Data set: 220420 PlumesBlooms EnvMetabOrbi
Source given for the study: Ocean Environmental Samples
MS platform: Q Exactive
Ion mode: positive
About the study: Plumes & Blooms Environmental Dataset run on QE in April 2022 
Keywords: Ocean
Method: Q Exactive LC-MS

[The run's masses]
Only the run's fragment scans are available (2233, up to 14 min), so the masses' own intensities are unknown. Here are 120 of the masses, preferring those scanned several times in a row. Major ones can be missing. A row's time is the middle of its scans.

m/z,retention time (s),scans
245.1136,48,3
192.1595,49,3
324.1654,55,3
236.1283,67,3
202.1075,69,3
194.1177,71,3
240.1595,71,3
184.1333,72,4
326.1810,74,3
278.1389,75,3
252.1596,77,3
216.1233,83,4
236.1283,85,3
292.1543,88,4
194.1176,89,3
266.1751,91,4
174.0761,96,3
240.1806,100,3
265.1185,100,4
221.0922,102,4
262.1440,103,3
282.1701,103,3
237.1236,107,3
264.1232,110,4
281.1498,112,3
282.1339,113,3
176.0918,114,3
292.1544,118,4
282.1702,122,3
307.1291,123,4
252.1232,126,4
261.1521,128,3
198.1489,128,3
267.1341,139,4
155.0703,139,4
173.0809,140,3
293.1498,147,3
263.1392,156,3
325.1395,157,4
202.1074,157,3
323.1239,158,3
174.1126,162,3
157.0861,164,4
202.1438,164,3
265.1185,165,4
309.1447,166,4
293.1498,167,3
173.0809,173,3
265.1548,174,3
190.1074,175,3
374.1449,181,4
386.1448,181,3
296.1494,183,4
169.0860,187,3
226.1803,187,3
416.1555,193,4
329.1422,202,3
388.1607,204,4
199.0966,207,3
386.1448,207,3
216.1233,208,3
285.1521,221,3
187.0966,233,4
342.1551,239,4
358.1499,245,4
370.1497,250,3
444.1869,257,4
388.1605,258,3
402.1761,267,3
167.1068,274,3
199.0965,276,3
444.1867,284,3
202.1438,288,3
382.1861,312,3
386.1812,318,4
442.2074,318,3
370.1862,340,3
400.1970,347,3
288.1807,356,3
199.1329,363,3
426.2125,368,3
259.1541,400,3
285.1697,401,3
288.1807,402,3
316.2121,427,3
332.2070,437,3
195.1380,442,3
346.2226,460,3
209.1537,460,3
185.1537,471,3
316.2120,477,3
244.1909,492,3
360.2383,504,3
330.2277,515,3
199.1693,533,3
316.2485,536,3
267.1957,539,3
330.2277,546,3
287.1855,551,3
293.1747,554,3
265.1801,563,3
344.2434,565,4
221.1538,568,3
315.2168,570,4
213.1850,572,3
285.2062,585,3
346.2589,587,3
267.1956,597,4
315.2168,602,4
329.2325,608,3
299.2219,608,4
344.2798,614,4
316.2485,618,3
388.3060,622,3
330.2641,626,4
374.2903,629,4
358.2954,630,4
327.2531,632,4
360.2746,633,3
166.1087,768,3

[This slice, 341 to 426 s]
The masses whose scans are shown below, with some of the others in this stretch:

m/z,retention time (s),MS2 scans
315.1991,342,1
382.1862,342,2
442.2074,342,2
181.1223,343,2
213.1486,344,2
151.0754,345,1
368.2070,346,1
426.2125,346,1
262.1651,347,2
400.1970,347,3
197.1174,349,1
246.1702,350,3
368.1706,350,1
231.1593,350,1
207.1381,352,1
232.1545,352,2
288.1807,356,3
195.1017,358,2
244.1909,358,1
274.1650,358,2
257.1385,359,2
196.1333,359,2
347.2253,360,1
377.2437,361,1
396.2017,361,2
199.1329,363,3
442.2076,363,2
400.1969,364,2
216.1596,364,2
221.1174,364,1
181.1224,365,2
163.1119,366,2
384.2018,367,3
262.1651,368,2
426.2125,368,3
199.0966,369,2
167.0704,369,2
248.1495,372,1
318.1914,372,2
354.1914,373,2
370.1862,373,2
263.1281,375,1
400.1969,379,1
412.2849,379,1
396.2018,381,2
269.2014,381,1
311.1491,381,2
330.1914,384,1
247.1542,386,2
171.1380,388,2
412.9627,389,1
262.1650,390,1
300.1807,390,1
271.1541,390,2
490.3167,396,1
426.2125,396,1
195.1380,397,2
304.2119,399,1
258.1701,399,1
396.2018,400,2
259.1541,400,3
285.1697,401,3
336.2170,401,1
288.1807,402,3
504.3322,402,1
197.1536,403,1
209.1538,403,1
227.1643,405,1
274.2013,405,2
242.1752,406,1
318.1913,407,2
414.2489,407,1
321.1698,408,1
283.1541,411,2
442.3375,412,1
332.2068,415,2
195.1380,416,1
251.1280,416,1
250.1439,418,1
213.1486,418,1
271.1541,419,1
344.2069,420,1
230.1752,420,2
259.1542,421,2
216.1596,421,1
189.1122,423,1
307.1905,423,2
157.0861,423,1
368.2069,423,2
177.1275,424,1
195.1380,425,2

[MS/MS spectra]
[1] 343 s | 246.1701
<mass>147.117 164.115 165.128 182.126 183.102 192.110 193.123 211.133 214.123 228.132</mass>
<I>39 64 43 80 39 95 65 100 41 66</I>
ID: Ion formula C12H24NO4+; adduct and structure open. Estimated probability 0.97.
Peak formulas, by exact mass:
147.117 = C11H15+
165.128 = C11H17O+
183.102 = C10H15O3+
193.123 = C12H17O2+
211.133 = C12H19O3+

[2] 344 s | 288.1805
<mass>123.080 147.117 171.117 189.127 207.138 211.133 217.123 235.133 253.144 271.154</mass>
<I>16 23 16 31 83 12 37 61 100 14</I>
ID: Ion C14H26NO5+, likely [M+NH4]+ of C14H22O5; structure open. Estimated probability 0.97.
Peak formulas, by exact mass:
123.080 = C8H11O+
147.117 = C11H15+
171.117 = C13H15+
189.127 = C13H17O+
207.138 = C13H19O2+
211.133 = C12H19O3+
217.123 = C14H17O2+
235.133 = C14H19O3+
253.144 = C14H21O4+
271.154 = C14H23O5+

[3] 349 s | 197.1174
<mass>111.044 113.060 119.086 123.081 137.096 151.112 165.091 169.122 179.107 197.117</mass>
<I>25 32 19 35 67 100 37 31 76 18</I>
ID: Ion formula C11H17O3+; adduct and structure open. Estimated probability 1.00.
Peak formulas, by exact mass:
111.044 = C6H7O2+
113.060 = C6H9O2+
119.086 = C9H11+
123.081 = C8H11O+
137.096 = C9H13O+
151.112 = C10H15O+
165.091 = C10H13O2+
169.122 = C10H17O2+
179.107 = C11H15O2+
197.117 = precursor

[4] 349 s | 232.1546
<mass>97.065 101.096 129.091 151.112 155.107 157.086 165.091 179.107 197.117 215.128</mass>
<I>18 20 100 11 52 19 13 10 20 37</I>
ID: Ion formula C11H22NO4+; adduct and structure open. Estimated probability 1.00.
Peak formulas, by exact mass:
97.065 = C6H9O+
101.096 = C6H13O+
129.091 = C7H13O2+
151.112 = C10H15O+
155.107 = C9H15O2+
157.086 = C8H13O3+
165.091 = C10H13O2+
179.107 = C11H15O2+
197.117 = C11H17O3+
215.128 = C11H19O4+

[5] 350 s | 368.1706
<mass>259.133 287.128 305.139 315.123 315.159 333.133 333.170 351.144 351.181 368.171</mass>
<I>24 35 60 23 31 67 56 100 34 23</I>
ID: Ion C18H26NO7+, likely [M+NH4]+ of C18H22O7; structure open. Estimated probability 0.95.
Peak formulas, by exact mass:
259.133 = C16H19O3+
287.128 = C17H19O4+
305.139 = C17H21O5+
315.123 = C18H19O5+
333.133 = C18H21O6+
351.144 = C18H23O7+
368.171 = precursor

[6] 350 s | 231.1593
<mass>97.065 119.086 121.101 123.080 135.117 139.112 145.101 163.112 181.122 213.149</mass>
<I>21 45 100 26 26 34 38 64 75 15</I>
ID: Ion C12H23O4+, likely [M+H]+ of C12H22O4; structure open. Estimated probability 0.95.
Peak formulas, by exact mass:
97.065 = C6H9O+
119.086 = C9H11+
121.101 = C9H13+
123.080 = C8H11O+
135.117 = C10H15+
139.112 = C9H15O+
145.101 = C11H13+
163.112 = C11H15O+
181.122 = C11H17O2+
213.149 = C12H21O3+

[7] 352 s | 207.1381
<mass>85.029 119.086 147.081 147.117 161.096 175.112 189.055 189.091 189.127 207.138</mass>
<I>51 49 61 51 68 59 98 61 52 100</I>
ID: Ion formula C13H19O2+; adduct and structure open. Estimated probability 0.99.
Peak formulas, by exact mass:
85.029 = C4H5O2+
119.086 = C9H11+
147.081 = C10H11O+
147.117 = C11H15+
161.096 = C11H13O+
175.112 = C12H15O+
189.127 = C13H17O+
207.138 = precursor

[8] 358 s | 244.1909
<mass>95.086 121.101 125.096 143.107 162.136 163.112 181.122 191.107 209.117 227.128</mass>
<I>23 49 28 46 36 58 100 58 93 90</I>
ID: Ion C13H26NO3+, likely [M+NH4]+ of C13H22O3; structure open. A better scan would help confirm this. Estimated probability 0.81.
Peak formulas, by exact mass:
95.086 = C7H11+
121.101 = C9H13+
125.096 = C8H13O+
143.107 = C8H15O2+
163.112 = C11H15O+
181.122 = C11H17O2+

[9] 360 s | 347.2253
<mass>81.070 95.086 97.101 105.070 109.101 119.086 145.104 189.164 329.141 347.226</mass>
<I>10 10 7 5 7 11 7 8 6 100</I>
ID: By mass alone: 119.086 C9H11+, 109.101 C8H13+, 105.070 C8H9+, 97.101 C7H13+, 95.086 C7H11+, 81.070 C6H9+. Formula candidates: C18H35O4S+, score 0.36.

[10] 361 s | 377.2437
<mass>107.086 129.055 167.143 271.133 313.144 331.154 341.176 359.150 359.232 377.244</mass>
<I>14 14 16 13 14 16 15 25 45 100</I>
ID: Ion formula C21H33N2O4+; adduct and structure open. A better scan would help confirm this.

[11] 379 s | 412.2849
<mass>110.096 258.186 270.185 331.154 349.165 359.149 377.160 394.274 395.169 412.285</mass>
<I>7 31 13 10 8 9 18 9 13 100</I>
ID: Ion formula C26H38NO3+; adduct and structure open.

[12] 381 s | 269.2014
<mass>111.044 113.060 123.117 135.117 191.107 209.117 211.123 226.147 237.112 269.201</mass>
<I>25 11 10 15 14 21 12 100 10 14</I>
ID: Ion formula probably C18H25N2+. Estimated probability 0.53.
Peak formulas, by exact mass:
123.117 = C9H15+
135.117 = C10H15+
211.123 = C14H15N2+
226.147 = C15H18N2+•
269.201 = precursor

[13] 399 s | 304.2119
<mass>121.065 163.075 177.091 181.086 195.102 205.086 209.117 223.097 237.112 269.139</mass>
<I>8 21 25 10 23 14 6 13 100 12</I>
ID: Ion formula C15H30NO5+; adduct and structure open. This ion alone may not settle the call. Much of the strong signal is not assigned to this ion.

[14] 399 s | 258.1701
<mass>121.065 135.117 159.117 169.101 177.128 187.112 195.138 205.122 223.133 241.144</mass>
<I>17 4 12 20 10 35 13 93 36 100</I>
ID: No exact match. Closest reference: Isolactarorufin, CC1(C)CC2C(C1)C(C)(O)C13CC1(COC3=O)C2O ([M+NH4]+ 284.1856), shifted by -26.0157 (-C2H2). (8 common, 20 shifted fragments) That gives C13H20O4 ([M+NH4]+). Reads as C2H2 fewer. The formula is firmer than the structure.
Peak formulas, by exact mass:
121.065 = C8H9O+
135.117 = C10H15+
159.117 = C12H15+
177.128 = C12H17O+
187.112 = C13H15O+
195.138 = C12H19O2+
205.122 = C13H17O2+
223.133 = C13H19O3+
241.144 = C13H21O4+

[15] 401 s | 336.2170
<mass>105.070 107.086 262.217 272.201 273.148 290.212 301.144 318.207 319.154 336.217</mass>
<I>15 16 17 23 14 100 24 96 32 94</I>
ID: Ion formula C19H30NO4+; adduct and structure open. Estimated probability 1.00.
Peak formulas, by exact mass:
105.070 = C8H9+
107.086 = C8H11+
262.217 = C17H28NO+
272.201 = C18H26NO+
273.148 = C17H21O3+
290.212 = C18H28NO2+
318.207 = C19H28NO3+
336.217 = precursor

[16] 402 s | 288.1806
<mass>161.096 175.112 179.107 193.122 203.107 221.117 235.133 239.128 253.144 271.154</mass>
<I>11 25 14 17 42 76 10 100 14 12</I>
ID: Ion formula C14H26NO5+; adduct and structure open. Estimated probability 1.00.
Peak formulas, by exact mass:
161.096 = C11H13O+
175.112 = C12H15O+
179.107 = C11H15O2+
193.122 = C12H17O2+
203.107 = C13H15O2+
221.117 = C13H17O3+
235.133 = C14H19O3+
239.128 = C13H19O4+
253.144 = C14H21O4+
271.154 = C14H23O5+

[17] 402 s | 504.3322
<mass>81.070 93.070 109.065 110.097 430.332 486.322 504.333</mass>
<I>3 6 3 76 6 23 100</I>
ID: Ion formula C29H46NO6+; adduct and structure open. Estimated probability 1.00.
Peak formulas, by exact mass:
81.070 = C6H9+
93.070 = C7H9+
110.097 = C7H12N+
430.332 = C27H44NO3+
486.322 = C29H44NO5+
504.333 = precursor

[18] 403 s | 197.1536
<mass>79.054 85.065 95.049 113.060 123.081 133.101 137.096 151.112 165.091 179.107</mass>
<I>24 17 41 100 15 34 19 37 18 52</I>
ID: Ion formula C12H21O2+; adduct and structure open. Estimated probability 0.93.
Peak formulas, by exact mass:
79.054 = C6H7+
85.065 = C5H9O+
95.049 = C6H7O+
113.060 = C6H9O2+
123.081 = C8H11O+
133.101 = C10H13+
137.096 = C9H13O+
151.112 = C10H15O+

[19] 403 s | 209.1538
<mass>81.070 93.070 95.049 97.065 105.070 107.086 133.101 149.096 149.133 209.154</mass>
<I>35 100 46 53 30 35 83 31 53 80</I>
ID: Ion formula C13H21O2+; adduct and structure open. Estimated probability 1.00.
Peak formulas, by exact mass:
81.070 = C6H9+
93.070 = C7H9+
95.049 = C6H7O+
97.065 = C6H9O+
105.070 = C8H9+
107.086 = C8H11+
133.101 = C10H13+
149.096 = C10H13O+
149.133 = C11H17+
209.154 = precursor

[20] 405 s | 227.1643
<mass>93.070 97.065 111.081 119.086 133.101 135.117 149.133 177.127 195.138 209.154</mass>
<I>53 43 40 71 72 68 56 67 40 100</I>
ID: Ion C13H23O3+, likely [M+H]+ of C13H22O3; structure open. Estimated probability 0.77.
Peak formulas, by exact mass:
93.070 = C7H9+
97.065 = C6H9O+
111.081 = C7H11O+
119.086 = C9H11+
133.101 = C10H13+
135.117 = C10H15+
149.133 = C11H17+
177.127 = C12H17O+
195.138 = C12H19O2+
209.154 = C13H21O2+

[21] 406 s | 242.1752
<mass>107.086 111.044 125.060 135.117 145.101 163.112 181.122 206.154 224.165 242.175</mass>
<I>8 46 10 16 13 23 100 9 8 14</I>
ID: Ion formula C13H24NO3+; adduct and structure open. Estimated probability 1.00.
Peak formulas, by exact mass:
107.086 = C8H11+
111.044 = C6H7O2+
125.060 = C7H9O2+
135.117 = C10H15+
145.101 = C11H13+
163.112 = C11H15O+
181.122 = C11H17O2+
206.154 = C13H20NO+
224.165 = C13H22NO2+
242.175 = precursor

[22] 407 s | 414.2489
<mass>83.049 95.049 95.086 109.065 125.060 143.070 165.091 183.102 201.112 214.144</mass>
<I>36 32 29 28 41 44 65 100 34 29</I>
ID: Ion formula C21H36NO7+; adduct and structure open. Estimated probability 1.00.
Peak formulas, by exact mass:
83.049 = C5H7O+
95.049 = C6H7O+
95.086 = C7H11+
109.065 = C7H9O+
125.060 = C7H9O2+
143.070 = C7H11O3+
165.091 = C10H13O2+
183.102 = C10H15O3+
201.112 = C10H17O4+
214.144 = C11H20NO3+

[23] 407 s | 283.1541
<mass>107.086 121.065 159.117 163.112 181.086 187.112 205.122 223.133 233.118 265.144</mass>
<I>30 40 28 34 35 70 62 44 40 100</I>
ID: Ion formula C15H23O5+; adduct and structure open. Estimated probability 1.00.
Peak formulas, by exact mass:
107.086 = C8H11+
121.065 = C8H9O+
159.117 = C12H15+
163.112 = C11H15O+
181.086 = C10H13O3+
187.112 = C13H15O+
205.122 = C13H17O2+
223.133 = C13H19O3+
233.118 = C14H17O3+
265.144 = C15H21O4+

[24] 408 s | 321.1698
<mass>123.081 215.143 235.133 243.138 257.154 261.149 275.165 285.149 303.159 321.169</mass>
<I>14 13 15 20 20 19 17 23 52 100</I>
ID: Ion C18H25O5+, likely [M+H]+ of C18H24O5; structure open. Estimated probability 0.73.
Peak formulas, by exact mass:
123.081 = C8H11O+
215.143 = C15H19O+
235.133 = C14H19O3+
243.138 = C16H19O2+
257.154 = C17H21O2+
261.149 = C16H21O3+
275.165 = C17H23O3+
285.149 = C18H21O3+
303.159 = C18H23O4+
321.169 = precursor

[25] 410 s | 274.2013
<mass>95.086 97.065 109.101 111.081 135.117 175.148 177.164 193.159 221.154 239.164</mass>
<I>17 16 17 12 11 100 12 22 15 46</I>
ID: Ion C14H28NO4+, likely [M+NH4]+ of C14H24O4; structure open. Estimated probability 0.99.
Peak formulas, by exact mass:
95.086 = C7H11+
97.065 = C6H9O+
109.101 = C8H13+
111.081 = C7H11O+
135.117 = C10H15+
175.148 = C13H19+
177.164 = C13H21+
193.159 = C13H21O+
221.154 = C14H21O2+
239.164 = C14H23O3+

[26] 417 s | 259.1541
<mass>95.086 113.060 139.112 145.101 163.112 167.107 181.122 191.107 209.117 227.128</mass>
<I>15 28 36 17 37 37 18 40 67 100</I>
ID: Ion C13H23O5+, likely [M+H]+ of C13H22O5; structure open. Estimated probability 0.97.
Peak formulas, by exact mass:
95.086 = C7H11+
113.060 = C6H9O2+
139.112 = C9H15O+
145.101 = C11H13+
163.112 = C11H15O+
167.107 = C10H15O2+
181.122 = C11H17O2+
191.107 = C12H15O2+
209.117 = C12H17O3+
227.128 = C12H19O4+

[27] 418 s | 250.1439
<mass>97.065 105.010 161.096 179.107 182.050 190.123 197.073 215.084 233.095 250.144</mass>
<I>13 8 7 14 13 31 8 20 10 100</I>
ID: Ion formula C14H20NO3+; adduct and structure open. Estimated probability 0.98.
Peak formulas, by exact mass:
97.065 = C6H9O+
161.096 = C11H13O+
179.107 = C11H15O2+
190.123 = C12H16NO+
250.144 = precursor

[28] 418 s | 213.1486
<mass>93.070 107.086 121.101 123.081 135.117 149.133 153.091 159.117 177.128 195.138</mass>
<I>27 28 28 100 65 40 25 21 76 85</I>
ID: Ion formula C12H21O3+; adduct and structure open. Estimated probability 1.00.
Peak formulas, by exact mass:
93.070 = C7H9+
107.086 = C8H11+
121.101 = C9H13+
123.081 = C8H11O+
135.117 = C10H15+
149.133 = C11H17+
153.091 = C9H13O2+
159.117 = C12H15+
177.128 = C12H17O+
195.138 = C12H19O2+

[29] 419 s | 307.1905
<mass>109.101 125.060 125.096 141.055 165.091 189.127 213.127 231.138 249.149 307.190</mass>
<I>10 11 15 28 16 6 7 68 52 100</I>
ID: Ion formula C18H27O4+; adduct and structure open. Estimated probability 1.00.
Peak formulas, by exact mass:
109.101 = C8H13+
125.060 = C7H9O2+
125.096 = C8H13O+
141.055 = C7H9O3+
165.091 = C10H13O2+
189.127 = C13H17O+
213.127 = C15H17O+
231.138 = C15H19O2+
249.149 = C15H21O3+
307.190 = precursor

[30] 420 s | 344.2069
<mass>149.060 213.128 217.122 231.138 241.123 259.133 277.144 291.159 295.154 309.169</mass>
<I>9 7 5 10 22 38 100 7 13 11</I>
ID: Ion C17H30NO6+, likely [M+NH4]+ of C17H26O6; structure open. Estimated probability 0.97.
Peak formulas, by exact mass:
149.060 = C9H9O2+
213.128 = C15H17O+
217.122 = C14H17O2+
231.138 = C15H19O2+
241.123 = C16H17O2+
259.133 = C16H19O3+
277.144 = C16H21O4+
291.159 = C17H23O4+
295.154 = C16H23O5+
309.169 = C17H25O5+

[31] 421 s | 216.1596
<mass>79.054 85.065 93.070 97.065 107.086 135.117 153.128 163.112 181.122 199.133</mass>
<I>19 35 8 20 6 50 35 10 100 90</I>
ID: Ion C11H22NO3+, likely [M+NH4]+ of C11H18O3; structure open. Estimated probability 0.99. Likely class: Lactones.
Peak formulas, by exact mass:
79.054 = C6H7+
85.065 = C5H9O+
93.070 = C7H9+
97.065 = C6H9O+
107.086 = C8H11+
135.117 = C10H15+
153.128 = C10H17O+
163.112 = C11H15O+
181.122 = C11H17O2+
199.133 = C11H19O3+

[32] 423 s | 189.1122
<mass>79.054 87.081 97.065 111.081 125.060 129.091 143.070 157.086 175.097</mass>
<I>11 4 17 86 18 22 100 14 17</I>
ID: Ion C9H17O4+, likely [M+H]+ of C9H16O4; structure open. Estimated probability 0.97.
Peak formulas, by exact mass:
79.054 = C6H7+
87.081 = C5H11O+
97.065 = C6H9O+
111.081 = C7H11O+
125.060 = C7H9O2+
129.091 = C7H13O2+
143.070 = C7H11O3+
157.086 = C8H13O3+
175.097 = C8H15O4+

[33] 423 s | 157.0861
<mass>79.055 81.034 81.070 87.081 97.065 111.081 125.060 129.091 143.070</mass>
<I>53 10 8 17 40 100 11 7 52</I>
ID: Ion formula C8H13O3+; adduct and structure open. May be an in-source fragment. Estimated probability 1.00.
Peak formulas, by exact mass:
79.055 = C6H7+
81.034 = C5H5O+
81.070 = C6H9+
87.081 = C5H11O+
97.065 = C6H9O+
111.081 = C7H11O+
125.060 = C7H9O2+
129.091 = C7H13O2+
143.070 = C7H11O3+

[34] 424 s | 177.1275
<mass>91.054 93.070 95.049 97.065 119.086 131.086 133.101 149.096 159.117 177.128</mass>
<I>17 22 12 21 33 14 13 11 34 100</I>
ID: Ion formula C12H17O+; adduct and structure open. Estimated probability 1.00.
Peak formulas, by exact mass:
91.054 = C7H7+
93.070 = C7H9+
95.049 = C6H7O+
97.065 = C6H9O+
119.086 = C9H11+
131.086 = C10H11+
133.101 = C10H13+
149.096 = C10H13O+
159.117 = C12H15+
177.128 = precursor

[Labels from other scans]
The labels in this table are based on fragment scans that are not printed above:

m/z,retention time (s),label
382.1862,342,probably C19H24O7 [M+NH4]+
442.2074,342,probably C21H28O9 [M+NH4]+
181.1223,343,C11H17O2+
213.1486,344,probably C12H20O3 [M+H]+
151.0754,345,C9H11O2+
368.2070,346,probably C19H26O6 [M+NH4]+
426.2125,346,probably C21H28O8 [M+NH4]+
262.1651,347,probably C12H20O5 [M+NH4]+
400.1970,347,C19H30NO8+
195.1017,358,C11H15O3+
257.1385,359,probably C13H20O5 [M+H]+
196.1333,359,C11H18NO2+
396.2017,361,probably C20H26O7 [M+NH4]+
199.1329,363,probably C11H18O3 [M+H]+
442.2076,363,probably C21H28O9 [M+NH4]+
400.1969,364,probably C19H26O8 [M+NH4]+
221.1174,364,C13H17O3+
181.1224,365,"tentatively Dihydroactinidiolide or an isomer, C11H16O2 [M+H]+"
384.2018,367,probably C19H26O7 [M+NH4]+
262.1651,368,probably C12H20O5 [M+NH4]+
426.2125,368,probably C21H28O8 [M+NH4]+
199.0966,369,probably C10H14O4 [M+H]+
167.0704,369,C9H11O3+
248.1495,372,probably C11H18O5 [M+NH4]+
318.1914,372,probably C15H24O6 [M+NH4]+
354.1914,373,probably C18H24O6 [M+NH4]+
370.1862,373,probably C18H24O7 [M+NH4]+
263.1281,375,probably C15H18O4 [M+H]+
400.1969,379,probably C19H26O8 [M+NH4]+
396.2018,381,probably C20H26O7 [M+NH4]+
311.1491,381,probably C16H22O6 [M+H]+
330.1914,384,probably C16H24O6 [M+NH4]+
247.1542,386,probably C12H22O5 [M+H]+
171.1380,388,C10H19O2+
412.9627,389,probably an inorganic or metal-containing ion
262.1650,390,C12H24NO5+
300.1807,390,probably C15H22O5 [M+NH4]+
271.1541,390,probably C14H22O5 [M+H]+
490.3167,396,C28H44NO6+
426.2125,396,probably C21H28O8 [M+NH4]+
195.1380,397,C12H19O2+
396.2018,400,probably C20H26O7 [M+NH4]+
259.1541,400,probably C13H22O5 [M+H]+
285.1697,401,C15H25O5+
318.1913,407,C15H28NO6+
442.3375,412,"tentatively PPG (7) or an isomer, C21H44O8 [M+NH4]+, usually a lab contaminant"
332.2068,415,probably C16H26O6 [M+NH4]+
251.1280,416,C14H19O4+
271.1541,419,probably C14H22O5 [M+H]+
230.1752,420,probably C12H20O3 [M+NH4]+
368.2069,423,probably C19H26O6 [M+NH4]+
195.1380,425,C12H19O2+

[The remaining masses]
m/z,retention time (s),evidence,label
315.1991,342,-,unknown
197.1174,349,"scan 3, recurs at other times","C11H17O3+ (perhaps background, or a peak's tail)"
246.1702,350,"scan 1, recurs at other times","C12H24NO4+ (perhaps background, or a peak's tail)"
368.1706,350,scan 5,probably C18H22O7 [M+NH4]+
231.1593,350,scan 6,probably C12H22O4 [M+H]+
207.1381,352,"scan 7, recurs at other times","C13H19O2+ (perhaps background, or a peak's tail)"
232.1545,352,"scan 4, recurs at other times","C11H22NO4+ (perhaps background, or a peak's tail)"
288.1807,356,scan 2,probably C14H22O5 [M+NH4]+
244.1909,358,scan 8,probably C13H22O3 [M+NH4]+
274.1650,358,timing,probably [M+NH4]+ of the molecule that gives 257.1385 (C13H20O5)
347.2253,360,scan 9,unknown
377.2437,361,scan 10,probably C21H33N2O4+
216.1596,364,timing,probably [M+NH4]+ of the molecule that gives 199.1329 (C11H18O3)
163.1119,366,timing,probably [M+H-H2O]+ of the molecule that gives 181.1224 (tentatively Dihydroactinidiolide or an isomer)
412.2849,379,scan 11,probably C26H38NO3+
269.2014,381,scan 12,tentatively C18H25N2+
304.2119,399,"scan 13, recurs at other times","probably C15H30NO5+ (the spectrum may be mixed) (perhaps background, or a peak's tail)"
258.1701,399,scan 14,probably C13H20O4 [M+NH4]+
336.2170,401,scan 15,C19H30NO4+
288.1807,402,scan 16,C14H26NO5+
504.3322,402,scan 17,C29H46NO6+
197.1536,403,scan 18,C12H21O2+
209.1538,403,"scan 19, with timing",probably [M+H-H2O]+ of the molecule that gives 227.1643 (C13H22O3)
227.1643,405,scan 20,probably C13H22O3 [M+H]+
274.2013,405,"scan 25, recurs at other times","probably C14H24O4 [M+NH4]+ (perhaps background, or a peak's tail)"
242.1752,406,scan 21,C13H24NO3+
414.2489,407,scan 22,C21H36NO7+
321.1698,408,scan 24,probably C18H24O5 [M+H]+
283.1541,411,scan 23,C15H23O5+
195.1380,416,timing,probably [M+H-H2O]+ of the molecule that gives 230.1752 (C12H20O3)
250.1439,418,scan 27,C14H20NO3+
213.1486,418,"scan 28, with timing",probably [M+H]+ of the molecule that gives 230.1752 (C12H20O3)
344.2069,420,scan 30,probably C17H26O6 [M+NH4]+
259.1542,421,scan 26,probably C13H22O5 [M+H]+
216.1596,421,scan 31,probably C11H18O3 [M+NH4]+
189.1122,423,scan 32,probably C9H16O4 [M+H]+
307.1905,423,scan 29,C18H27O4+
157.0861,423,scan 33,C8H13O3+
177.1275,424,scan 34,C12H17O+

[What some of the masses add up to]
- At 359 s, 2 masses probably come from one molecule, C13H20O5: 257.1385 [M+H]+ and 274.1650 [M+NH4]+.
- At 363 s, 2 masses probably come from one molecule, C11H18O3: 199.1329 [M+H]+ and 216.1596 [M+NH4]+.
- At 365 s, 2 masses probably come from one molecule, tentatively Dihydroactinidiolide or an isomer (C11H16O2): 181.1224 [M+H]+ and 163.1119 [M+H-H2O]+.
- At 405 s, 2 masses probably come from one molecule, C13H22O3: 227.1643 [M+H]+ and 209.1538 [M+H-H2O]+.
- At 420 s, 3 masses probably come from one molecule, C12H20O3: 230.1752 [M+NH4]+, 213.1486 [M+H]+ and 195.1380 [M+H-H2O]+.